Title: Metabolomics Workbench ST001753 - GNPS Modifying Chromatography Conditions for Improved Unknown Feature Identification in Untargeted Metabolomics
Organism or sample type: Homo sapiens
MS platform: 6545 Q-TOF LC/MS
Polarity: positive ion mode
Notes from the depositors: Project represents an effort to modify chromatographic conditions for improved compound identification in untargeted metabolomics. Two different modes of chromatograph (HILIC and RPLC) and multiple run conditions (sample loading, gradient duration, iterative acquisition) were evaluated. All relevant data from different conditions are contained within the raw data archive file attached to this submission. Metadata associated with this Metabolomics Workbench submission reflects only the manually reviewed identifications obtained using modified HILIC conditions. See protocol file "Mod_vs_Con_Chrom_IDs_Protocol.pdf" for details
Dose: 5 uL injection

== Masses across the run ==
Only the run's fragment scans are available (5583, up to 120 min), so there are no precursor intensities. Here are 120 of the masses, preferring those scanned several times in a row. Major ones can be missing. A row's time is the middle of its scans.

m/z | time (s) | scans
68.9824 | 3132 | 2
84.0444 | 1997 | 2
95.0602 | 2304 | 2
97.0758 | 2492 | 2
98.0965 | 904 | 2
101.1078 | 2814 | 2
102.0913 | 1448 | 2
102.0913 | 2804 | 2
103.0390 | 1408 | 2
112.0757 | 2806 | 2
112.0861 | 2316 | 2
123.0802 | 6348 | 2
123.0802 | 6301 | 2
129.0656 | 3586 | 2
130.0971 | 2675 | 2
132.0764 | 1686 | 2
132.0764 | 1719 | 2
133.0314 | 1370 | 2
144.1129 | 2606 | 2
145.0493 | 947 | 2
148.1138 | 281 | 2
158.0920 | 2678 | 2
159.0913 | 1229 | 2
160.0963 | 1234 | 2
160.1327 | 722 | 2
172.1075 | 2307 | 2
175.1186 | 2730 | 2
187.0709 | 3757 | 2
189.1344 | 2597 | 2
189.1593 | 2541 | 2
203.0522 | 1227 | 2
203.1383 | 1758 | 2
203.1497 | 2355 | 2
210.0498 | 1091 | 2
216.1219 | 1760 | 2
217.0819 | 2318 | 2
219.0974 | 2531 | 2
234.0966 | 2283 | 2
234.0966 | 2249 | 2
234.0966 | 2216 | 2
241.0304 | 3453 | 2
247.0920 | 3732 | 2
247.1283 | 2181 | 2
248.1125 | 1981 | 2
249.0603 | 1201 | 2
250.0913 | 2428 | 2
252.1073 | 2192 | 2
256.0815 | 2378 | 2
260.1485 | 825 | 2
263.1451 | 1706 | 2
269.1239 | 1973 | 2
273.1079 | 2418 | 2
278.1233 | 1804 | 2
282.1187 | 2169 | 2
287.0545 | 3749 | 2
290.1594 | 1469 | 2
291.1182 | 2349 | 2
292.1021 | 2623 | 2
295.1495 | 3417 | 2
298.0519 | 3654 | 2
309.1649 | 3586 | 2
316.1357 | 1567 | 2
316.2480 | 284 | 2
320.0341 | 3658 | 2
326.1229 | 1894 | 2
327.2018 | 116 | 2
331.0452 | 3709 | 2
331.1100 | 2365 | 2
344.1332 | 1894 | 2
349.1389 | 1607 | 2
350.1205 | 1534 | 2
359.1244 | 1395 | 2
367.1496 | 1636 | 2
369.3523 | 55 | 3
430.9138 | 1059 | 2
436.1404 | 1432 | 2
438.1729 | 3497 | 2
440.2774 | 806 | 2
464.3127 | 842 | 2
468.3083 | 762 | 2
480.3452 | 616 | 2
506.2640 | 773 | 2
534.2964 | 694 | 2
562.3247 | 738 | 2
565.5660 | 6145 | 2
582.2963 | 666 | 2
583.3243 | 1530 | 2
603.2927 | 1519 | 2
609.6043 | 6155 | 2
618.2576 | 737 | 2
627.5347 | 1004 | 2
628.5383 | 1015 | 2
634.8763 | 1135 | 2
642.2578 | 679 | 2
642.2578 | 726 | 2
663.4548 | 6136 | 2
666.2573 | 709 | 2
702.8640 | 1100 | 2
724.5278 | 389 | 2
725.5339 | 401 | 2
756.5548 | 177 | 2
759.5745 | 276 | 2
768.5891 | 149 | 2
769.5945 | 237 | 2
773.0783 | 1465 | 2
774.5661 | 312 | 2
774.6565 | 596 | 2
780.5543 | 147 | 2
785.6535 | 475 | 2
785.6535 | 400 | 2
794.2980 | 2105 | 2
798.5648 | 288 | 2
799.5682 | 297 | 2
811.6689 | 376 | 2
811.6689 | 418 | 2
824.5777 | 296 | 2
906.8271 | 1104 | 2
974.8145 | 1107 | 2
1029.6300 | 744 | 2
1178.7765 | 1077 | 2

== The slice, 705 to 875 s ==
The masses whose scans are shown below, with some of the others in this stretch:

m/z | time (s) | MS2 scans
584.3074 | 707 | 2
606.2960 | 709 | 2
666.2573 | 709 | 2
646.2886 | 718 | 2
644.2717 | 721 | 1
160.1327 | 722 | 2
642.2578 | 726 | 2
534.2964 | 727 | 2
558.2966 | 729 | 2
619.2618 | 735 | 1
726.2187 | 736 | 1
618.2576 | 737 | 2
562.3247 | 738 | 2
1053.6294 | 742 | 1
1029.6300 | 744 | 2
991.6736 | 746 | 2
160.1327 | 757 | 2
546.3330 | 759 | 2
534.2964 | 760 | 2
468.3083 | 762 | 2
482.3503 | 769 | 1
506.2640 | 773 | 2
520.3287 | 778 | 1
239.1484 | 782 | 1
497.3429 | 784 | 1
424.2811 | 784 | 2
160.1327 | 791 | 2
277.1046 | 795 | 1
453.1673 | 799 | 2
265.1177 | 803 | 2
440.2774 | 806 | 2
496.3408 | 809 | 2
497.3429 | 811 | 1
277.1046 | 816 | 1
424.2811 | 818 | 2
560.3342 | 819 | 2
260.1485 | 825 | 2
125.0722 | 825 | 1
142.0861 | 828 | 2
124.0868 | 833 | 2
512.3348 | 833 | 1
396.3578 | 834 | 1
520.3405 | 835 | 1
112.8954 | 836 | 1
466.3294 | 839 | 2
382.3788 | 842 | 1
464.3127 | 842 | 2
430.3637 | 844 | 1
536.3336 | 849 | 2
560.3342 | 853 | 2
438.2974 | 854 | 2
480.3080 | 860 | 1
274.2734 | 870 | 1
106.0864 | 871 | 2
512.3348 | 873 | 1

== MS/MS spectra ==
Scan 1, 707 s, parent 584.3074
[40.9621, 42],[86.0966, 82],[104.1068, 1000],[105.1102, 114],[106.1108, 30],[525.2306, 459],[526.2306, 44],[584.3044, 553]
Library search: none. Tentative formulas, best first: C29H46NO11+ 0.14. Small ions: 104.1068 C5H14NO+, 86.0966 C5H12N+.

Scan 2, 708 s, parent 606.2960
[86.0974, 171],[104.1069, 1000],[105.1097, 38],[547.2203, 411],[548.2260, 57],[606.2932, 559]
A weak lead: LPC 22:6, C30H50NO7P, [M+K]+. This ion alone may not settle the call.
Assigned peaks:
  606.2932 = precursor
  547.2203 = C27H41KO7P+ loss of C3H9N
  104.1069 = C5H14NO+

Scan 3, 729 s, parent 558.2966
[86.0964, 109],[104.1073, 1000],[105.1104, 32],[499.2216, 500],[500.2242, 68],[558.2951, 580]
A weak lead: LPC 18:2, C26H50NO7P, [M+K]+.
Assigned peaks:
  558.2951 = precursor
  499.2216 = C23H41KO7P+ loss of C3H9N
  104.1073 = C5H14NO+
  86.0964 = C5H12N+

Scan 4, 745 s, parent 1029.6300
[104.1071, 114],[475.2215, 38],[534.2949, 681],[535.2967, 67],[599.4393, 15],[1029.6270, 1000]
Tentative composition C48H100KN2O14P2+. This ion alone may not settle the call.

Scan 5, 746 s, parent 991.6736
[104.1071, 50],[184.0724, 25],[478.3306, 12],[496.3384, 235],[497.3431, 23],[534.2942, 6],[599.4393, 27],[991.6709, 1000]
Tentative composition C48H101N2O14P2+. Likely class: Glycerophospholipids.
Assigned peaks:
  991.6709 = precursor
  496.3384 = C24H51NO7P+
  184.0724 = C5H15NO4P+
  104.1071 = C5H14NO+

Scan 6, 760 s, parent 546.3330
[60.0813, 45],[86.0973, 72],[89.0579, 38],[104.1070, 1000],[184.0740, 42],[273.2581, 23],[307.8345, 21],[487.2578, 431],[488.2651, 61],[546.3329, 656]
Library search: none. No confident formula. Neutral losses: C3H9N to 487.2578. Small ions: 104.1070 C5H14NO+, 86.0973 C5H12N+.

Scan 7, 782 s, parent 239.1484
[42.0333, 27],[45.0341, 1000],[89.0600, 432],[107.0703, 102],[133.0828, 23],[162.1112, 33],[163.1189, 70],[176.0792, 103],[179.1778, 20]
[M+H]+ of C10H22O6; probably pentaethylene glycol, OCCOCCOCCOCCOCCO or a near isomer. Likely class: Organooxygen compounds.
Structure candidates for C10H22O6 [M+H]+, most likely first:
  pentaethylene glycol, OCCOCCOCCOCCOCCO 0.32
  not listed 0.68
Assigned peaks:
  107.0703 = C4H11O3+ loss of C6H12O3
  89.0600 = C4H9O2+ loss of C6H14O4
  45.0341 = C2H5O+ loss of C8H18O5

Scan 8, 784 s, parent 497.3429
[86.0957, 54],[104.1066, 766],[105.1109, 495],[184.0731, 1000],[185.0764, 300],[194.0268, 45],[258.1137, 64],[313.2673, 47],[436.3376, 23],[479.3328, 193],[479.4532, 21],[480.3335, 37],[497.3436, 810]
The ion is C24H51NO7P+. Likely class: Glycerophospholipids. What was isolated is the M+1 isotope of that ion.

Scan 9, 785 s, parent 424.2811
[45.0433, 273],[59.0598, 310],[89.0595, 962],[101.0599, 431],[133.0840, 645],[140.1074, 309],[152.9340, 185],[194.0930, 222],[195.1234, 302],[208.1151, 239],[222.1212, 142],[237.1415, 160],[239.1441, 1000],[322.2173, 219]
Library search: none. No confident formula. Small ions: 140.1074 C8H14NO+, 101.0599 C5H9O2+, 89.0595 C4H9O2+, 59.0598 C2H7N2+.

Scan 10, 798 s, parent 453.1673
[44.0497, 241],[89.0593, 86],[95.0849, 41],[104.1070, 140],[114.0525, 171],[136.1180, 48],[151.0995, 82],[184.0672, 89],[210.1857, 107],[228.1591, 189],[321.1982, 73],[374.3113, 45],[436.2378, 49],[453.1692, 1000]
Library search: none. No confident formula. Small ions: 104.1070 C5H14NO+, 95.0849 C7H11+, 89.0593 C4H9O2+, 44.0497 C2H6N+.

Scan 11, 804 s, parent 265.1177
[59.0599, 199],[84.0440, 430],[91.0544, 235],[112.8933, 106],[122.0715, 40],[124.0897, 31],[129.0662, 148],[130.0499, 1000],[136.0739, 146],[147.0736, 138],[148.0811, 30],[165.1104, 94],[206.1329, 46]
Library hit: Phenylacetylglutamine; C13H16N2O4; [M+H]+; N=C(O)CCC(N=C(O)Cc1ccccc1)C(=O)O. No standard was run, so an isomer is possible.
Assigned peaks:
  130.0499 = C5H8NO3+ loss of C8H9NO
  129.0662 = C5H9N2O2+ loss of C8H8O2
  91.0544 = C7H7+ benzyl/tropylium
  84.0440 = C4H6NO+ loss of C9H11NO3

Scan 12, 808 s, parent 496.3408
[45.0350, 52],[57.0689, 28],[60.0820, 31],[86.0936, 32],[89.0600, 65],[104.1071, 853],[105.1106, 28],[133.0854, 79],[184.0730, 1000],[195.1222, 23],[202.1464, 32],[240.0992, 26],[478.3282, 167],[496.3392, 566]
LPC 16:0, C24H50NO7P, [M+H]+; lysophosphatidylcholine by its class-specific fragments. Branching and the place of the chain on the backbone are not determined.
Assigned peaks:
  496.3392 = precursor
  478.3282 = C24H49NO6P+ loss of H2O
  184.0730 = C5H15NO4P+
  104.1071 = C5H14NO+

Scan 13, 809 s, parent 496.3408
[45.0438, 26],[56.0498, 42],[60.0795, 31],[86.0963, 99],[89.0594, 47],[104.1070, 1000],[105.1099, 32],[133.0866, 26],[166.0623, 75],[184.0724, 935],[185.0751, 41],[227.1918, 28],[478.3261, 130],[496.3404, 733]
Level 3: LPC 16:0 | C24H50NO7P | [M+H]+. The spectrum gives chain length, not branching or attachment site.
Assigned peaks:
  496.3404 = precursor
  478.3261 = C24H49NO6P+ loss of H2O
  184.0724 = C5H15NO4P+
  166.0623 = C5H13NO3P+
  104.1070 = C5H14NO+
  86.0963 = C5H12N+
  56.0498 = C3H6N+

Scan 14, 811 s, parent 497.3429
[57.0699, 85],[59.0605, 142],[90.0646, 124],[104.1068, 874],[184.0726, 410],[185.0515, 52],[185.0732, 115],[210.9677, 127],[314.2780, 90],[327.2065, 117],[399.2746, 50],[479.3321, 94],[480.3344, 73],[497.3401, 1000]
The ion is C24H51NO7P+. Likely class: Glycerophospholipids. What was isolated is the M+1 isotope of that ion.

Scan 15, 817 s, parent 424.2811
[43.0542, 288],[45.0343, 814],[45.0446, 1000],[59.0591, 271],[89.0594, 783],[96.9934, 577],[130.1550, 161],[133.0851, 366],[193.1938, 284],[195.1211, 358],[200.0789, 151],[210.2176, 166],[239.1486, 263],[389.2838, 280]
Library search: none. No confident formula. Small ions: 89.0594 C4H9O2+, 45.0343 C2H5O+, 43.0542 C3H7+.

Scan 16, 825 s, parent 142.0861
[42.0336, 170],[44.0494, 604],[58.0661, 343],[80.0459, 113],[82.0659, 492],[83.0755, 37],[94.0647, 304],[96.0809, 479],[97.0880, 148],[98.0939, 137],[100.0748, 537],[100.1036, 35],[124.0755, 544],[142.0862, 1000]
C7H12NO2+; most likely C7H11NO2 as [M+H]+. No structure assigned.
Structure candidates for C7H11NO2 [M+H]+, most likely first:
  Arecaidine, CN1CCC=C(C(=O)O)C1 0.35
  1,1-dimethyl-2,3-dihydropyrrol-1-ium-4-carboxylate, C[N+]1(C)C=C(C(=O)[O-])CC1 0.03
  not listed 0.62
Assigned peaks:
  142.0862 = precursor
  124.0755 = C7H10NO+ loss of H2O
  100.0748 = C5H10NO+ loss of C2H2O
  96.0809 = C6H10N+ loss of CH2O2
  94.0647 = C6H8N+ loss of CH4O2
  82.0659 = C5H8N+ loss of C2H4O2
  44.0494 = C2H6N+ loss of C5H6O2
  42.0336 = C2H4N+ loss of C5H8O2

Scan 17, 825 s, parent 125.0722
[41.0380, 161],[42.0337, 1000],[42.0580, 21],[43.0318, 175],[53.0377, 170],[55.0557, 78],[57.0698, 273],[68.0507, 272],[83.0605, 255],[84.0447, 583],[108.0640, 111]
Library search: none. No confident formula. Neutral losses: C2H2O to 83.0605. Small ions: 84.0447 C4H6NO+, 83.0605 C4H7N2+, 57.0698 C4H9+, 42.0337 C2H4N+, 41.0380 C3H5+.

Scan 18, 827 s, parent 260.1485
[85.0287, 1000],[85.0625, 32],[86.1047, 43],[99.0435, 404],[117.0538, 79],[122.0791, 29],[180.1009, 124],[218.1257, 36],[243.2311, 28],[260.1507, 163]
Lipid: CAR 5:1;O (C12H21NO5, [M+H]+). The places of the oxygens and of any double bond are not determined.
Assigned peaks:
  260.1507 = precursor
  180.1009 = C10H14NO2+
  117.0538 = C5H9O3+ loss of C7H13NO2
  99.0435 = C5H7O2+ loss of C7H15NO3
  85.0287 = C4H5O2+ loss of C8H17NO3

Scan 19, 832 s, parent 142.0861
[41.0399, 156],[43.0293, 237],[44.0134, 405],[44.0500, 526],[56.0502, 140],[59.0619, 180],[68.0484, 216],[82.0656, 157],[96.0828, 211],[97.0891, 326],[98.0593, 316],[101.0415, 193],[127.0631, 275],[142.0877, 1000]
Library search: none. Tentative formulas, best first: C7H12NO2+ 0.77. If right, neutral C7H11NO2, [M+H]+. Assuming C7H12NO2+: fragment formulas: 98.0593 C5H8NO+, 82.0656 C5H8N+, 56.0502 C3H6N+, 44.0500 C2H6N+, 44.0134 CH2NO+. Neutral losses: C2H4O2 to 82.0656.

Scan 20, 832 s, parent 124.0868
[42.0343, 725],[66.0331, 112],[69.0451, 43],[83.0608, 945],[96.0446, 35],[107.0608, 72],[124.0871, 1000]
The ion is C6H10N3+.
Assigned peaks:
  124.0871 = precursor
  107.0608 = C6H7N2+ loss of NH3
  83.0608 = C4H7N2+ loss of C2H3N
  69.0451 = C3H5N2+ loss of C3H5N
  66.0331 = C4H4N+ loss of C2H6N2
  42.0343 = C2H4N+ loss of C4H6N2

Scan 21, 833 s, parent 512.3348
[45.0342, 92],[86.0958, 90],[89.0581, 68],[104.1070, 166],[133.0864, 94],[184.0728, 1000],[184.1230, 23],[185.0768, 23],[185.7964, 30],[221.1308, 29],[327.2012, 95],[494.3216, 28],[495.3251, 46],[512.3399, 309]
A weak lead: LPC 16:0;O, C24H50NO8P, [M+H]+.
Assigned peaks:
  512.3399 = precursor
  184.0728 = C5H15NO4P+
  133.0864 = C6H13O3+
  104.1070 = C5H14NO+
  86.0958 = C5H12N+
  45.0342 = C2H5O+

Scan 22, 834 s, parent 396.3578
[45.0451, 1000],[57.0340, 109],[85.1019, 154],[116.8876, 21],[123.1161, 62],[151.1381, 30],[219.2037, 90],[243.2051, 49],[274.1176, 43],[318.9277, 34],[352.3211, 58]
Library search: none. Tentative formulas, best first: C23H46N3O2+ 0.75. If right, neutral C23H45N3O2, [M+H]+. Assuming C23H46N3O2+: fragments: 352.3211 C22H42NO2+, 243.2051 C13H27N2O2+, 123.1161 C9H15+, 85.1019 C6H13+, 57.0340 C3H5O+.

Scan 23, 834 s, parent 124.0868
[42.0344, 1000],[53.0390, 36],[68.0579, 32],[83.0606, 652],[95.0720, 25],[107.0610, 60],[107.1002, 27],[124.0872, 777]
The ion is C6H10N3+.
Assigned peaks:
  124.0872 = precursor
  107.0610 = C6H7N2+ loss of NH3
  83.0606 = C4H7N2+ loss of C2H3N
  42.0344 = C2H4N+ loss of C4H6N2

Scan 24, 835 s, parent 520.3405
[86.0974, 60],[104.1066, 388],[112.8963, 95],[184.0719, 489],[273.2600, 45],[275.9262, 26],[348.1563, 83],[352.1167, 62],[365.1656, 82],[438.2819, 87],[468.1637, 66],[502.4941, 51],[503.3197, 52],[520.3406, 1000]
lysophosphatidylcholine; LPC 18:2; C26H50NO7P; [M+H]+. The chain is known only by its carbons and double bonds.
Assigned peaks:
  520.3406 = precursor
  348.1563 = C15H27NO6P+ loss of C11H24O
  104.1066 = C5H14NO+

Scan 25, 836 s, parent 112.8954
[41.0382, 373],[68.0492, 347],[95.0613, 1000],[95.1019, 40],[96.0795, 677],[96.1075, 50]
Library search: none. No confident formula.

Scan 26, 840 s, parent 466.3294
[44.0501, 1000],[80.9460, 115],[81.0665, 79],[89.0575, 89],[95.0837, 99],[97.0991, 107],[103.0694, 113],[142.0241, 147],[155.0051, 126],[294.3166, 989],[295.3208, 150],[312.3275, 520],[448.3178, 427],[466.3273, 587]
Likely the lipid LPE O-18:1 (C23H48NO6P, [M+H]+).
Assigned peaks:
  466.3273 = precursor
  448.3178 = C23H47NO5P+ loss of H2O
  312.3275 = C20H42NO+ loss of C3H7O5P
  294.3166 = C20H40N+ loss of C3H9O6P
  44.0501 = C2H6N+

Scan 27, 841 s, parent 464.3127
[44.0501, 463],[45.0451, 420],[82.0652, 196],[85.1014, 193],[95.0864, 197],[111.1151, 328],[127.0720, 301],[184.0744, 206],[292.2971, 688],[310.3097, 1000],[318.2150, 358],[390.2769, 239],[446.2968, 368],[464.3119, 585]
A weak lead: LPE O-18:2, C23H46NO6P, [M+H]+.

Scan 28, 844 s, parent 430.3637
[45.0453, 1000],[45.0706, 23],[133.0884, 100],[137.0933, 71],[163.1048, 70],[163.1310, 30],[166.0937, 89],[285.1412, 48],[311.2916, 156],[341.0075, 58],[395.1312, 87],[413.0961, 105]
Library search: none. Tentative formulas, best first: C23H48N3O4+ 0.33.

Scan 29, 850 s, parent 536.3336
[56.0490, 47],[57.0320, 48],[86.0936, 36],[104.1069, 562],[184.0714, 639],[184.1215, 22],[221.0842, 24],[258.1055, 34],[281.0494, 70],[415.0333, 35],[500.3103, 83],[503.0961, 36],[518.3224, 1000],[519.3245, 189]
C26H51NO8P+; most likely C26H50NO8P as [M+H]+. No structure assigned. Likely class: Glycerophospholipids.
Assigned peaks:
  518.3224 = C26H49NO7P+ loss of H2O
  500.3103 = C26H47NO6P+ loss of 2 H2O
  104.1069 = C5H14NO+
  56.0490 = C3H6N+

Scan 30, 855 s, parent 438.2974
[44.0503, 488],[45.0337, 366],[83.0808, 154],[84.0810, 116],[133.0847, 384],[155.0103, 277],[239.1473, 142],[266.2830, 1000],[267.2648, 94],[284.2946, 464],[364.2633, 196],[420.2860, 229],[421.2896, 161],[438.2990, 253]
Likely the lipid LPE O-16:1 (C21H44NO6P, [M+H]+).
Assigned peaks:
  438.2990 = precursor
  420.2860 = C21H43NO5P+ loss of H2O
  284.2946 = C18H38NO+ loss of C3H7O5P
  266.2830 = C18H36N+ loss of C3H9O6P
  155.0103 = C3H8O5P+
  84.0810 = C5H10N+
  45.0337 = C2H5O+
  44.0503 = C2H6N+

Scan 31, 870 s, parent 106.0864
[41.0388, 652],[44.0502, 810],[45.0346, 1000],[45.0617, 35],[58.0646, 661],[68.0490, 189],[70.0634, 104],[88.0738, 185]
The ion is C4H12NO2+.
Assigned peaks:
  58.0646 = C3H8N+ loss of CH4O2
  44.0502 = C2H6N+ loss of C2H6O2
  41.0388 = C3H5+

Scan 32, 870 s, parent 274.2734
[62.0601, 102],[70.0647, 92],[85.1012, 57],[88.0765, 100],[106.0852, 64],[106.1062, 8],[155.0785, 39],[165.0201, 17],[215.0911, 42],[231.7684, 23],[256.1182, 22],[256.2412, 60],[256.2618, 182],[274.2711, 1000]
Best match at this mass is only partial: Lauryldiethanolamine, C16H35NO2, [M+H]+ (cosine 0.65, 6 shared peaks). Tentative formulas, best first: C16H36NO2+ 0.94. If right, neutral C16H35NO2, [M+H]+. Assuming C16H36NO2+: peaks explained: 256.2618 C16H34NO+, 106.0852 C4H12NO2+, 88.0765 C4H10NO+, 85.1012 C6H13+, 70.0647 C4H8N+, 62.0601 C2H8NO+. Neutral losses: H2O to 256.2618.

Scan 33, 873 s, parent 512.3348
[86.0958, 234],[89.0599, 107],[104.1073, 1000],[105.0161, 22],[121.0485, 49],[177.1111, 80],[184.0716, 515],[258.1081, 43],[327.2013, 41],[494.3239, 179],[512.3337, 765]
A weak lead: LPC 16:0;O, C24H50NO8P, [M+H]+.
Assigned peaks:
  512.3337 = precursor
  494.3239 = C24H49NO7P+ loss of H2O
  177.1111 = C8H17O4+
  121.0485 = C4H9O4+
  104.1073 = C5H14NO+
  89.0599 = C4H9O2+
  86.0958 = C5H12N+

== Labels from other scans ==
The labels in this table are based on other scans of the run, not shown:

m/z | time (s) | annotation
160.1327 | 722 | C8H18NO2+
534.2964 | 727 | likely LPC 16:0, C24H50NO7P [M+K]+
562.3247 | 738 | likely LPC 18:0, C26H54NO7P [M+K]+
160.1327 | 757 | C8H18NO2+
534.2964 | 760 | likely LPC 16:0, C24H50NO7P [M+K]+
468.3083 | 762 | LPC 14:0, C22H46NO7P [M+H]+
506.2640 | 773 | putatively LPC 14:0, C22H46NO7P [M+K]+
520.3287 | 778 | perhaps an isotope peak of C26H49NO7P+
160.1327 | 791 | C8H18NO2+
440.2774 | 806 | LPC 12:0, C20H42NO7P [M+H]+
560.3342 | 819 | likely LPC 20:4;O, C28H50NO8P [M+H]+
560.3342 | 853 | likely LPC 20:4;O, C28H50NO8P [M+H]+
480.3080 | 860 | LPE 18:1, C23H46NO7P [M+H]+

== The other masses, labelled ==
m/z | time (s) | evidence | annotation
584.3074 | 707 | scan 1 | unlabelled
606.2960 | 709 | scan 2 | tentatively LPC 22:6, C30H50NO7P [M+K]+
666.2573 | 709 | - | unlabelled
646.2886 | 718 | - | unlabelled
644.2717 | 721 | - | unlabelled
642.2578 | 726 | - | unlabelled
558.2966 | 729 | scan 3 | tentatively LPC 18:2, C26H50NO7P [M+K]+
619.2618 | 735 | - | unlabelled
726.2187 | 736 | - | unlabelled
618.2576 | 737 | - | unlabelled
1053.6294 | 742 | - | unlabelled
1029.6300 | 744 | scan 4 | tentatively C48H100KN2O14P2+
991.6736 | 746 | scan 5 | tentatively C48H101N2O14P2+
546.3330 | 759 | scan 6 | unlabelled
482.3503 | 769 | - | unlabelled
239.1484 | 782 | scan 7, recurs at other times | likely pentaethylene glycol or an isomer, C10H22O6 [M+H]+, usually a lab contaminant (perhaps background, or a peak's tail)
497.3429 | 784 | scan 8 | perhaps an isotope peak of C24H51NO7P+
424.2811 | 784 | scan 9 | unlabelled
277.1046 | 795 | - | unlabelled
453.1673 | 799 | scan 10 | unlabelled
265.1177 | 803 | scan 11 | putatively Phenylacetylglutamine, C13H16N2O4 [M+H]+
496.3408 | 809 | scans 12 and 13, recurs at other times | LPC 16:0, C24H50NO7P [M+H]+ (perhaps background, or a peak's tail)
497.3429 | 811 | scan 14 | perhaps an isotope peak of C24H51NO7P+
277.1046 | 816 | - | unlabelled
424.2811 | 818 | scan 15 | unlabelled
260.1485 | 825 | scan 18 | CAR 5:1;O, C12H21NO5 [M+H]+
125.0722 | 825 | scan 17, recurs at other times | unlabelled (perhaps background, or a peak's tail)
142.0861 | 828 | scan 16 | probably C7H11NO2 [M+H]+
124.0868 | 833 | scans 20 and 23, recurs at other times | C6H10N3+ (perhaps background, or a peak's tail)
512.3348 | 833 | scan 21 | tentatively LPC 16:0;O, C24H50NO8P [M+H]+
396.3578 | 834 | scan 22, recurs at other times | unlabelled (perhaps background, or a peak's tail)
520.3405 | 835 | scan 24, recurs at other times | LPC 18:2, C26H50NO7P [M+H]+ (perhaps background, or a peak's tail)
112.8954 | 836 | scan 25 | unlabelled
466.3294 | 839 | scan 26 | likely LPE O-18:1, C23H48NO6P [M+H]+
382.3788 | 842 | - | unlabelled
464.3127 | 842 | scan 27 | tentatively LPE O-18:2, C23H46NO6P [M+H]+
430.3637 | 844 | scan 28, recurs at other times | unlabelled (perhaps background, or a peak's tail)
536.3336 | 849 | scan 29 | probably C26H50NO8P [M+H]+
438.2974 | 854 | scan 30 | likely LPE O-16:1, C21H44NO6P [M+H]+
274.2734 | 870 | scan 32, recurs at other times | unlabelled (perhaps background, or a peak's tail)
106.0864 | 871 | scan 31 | C4H12NO2+
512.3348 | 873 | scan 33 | tentatively LPC 16:0;O, C24H50NO8P [M+H]+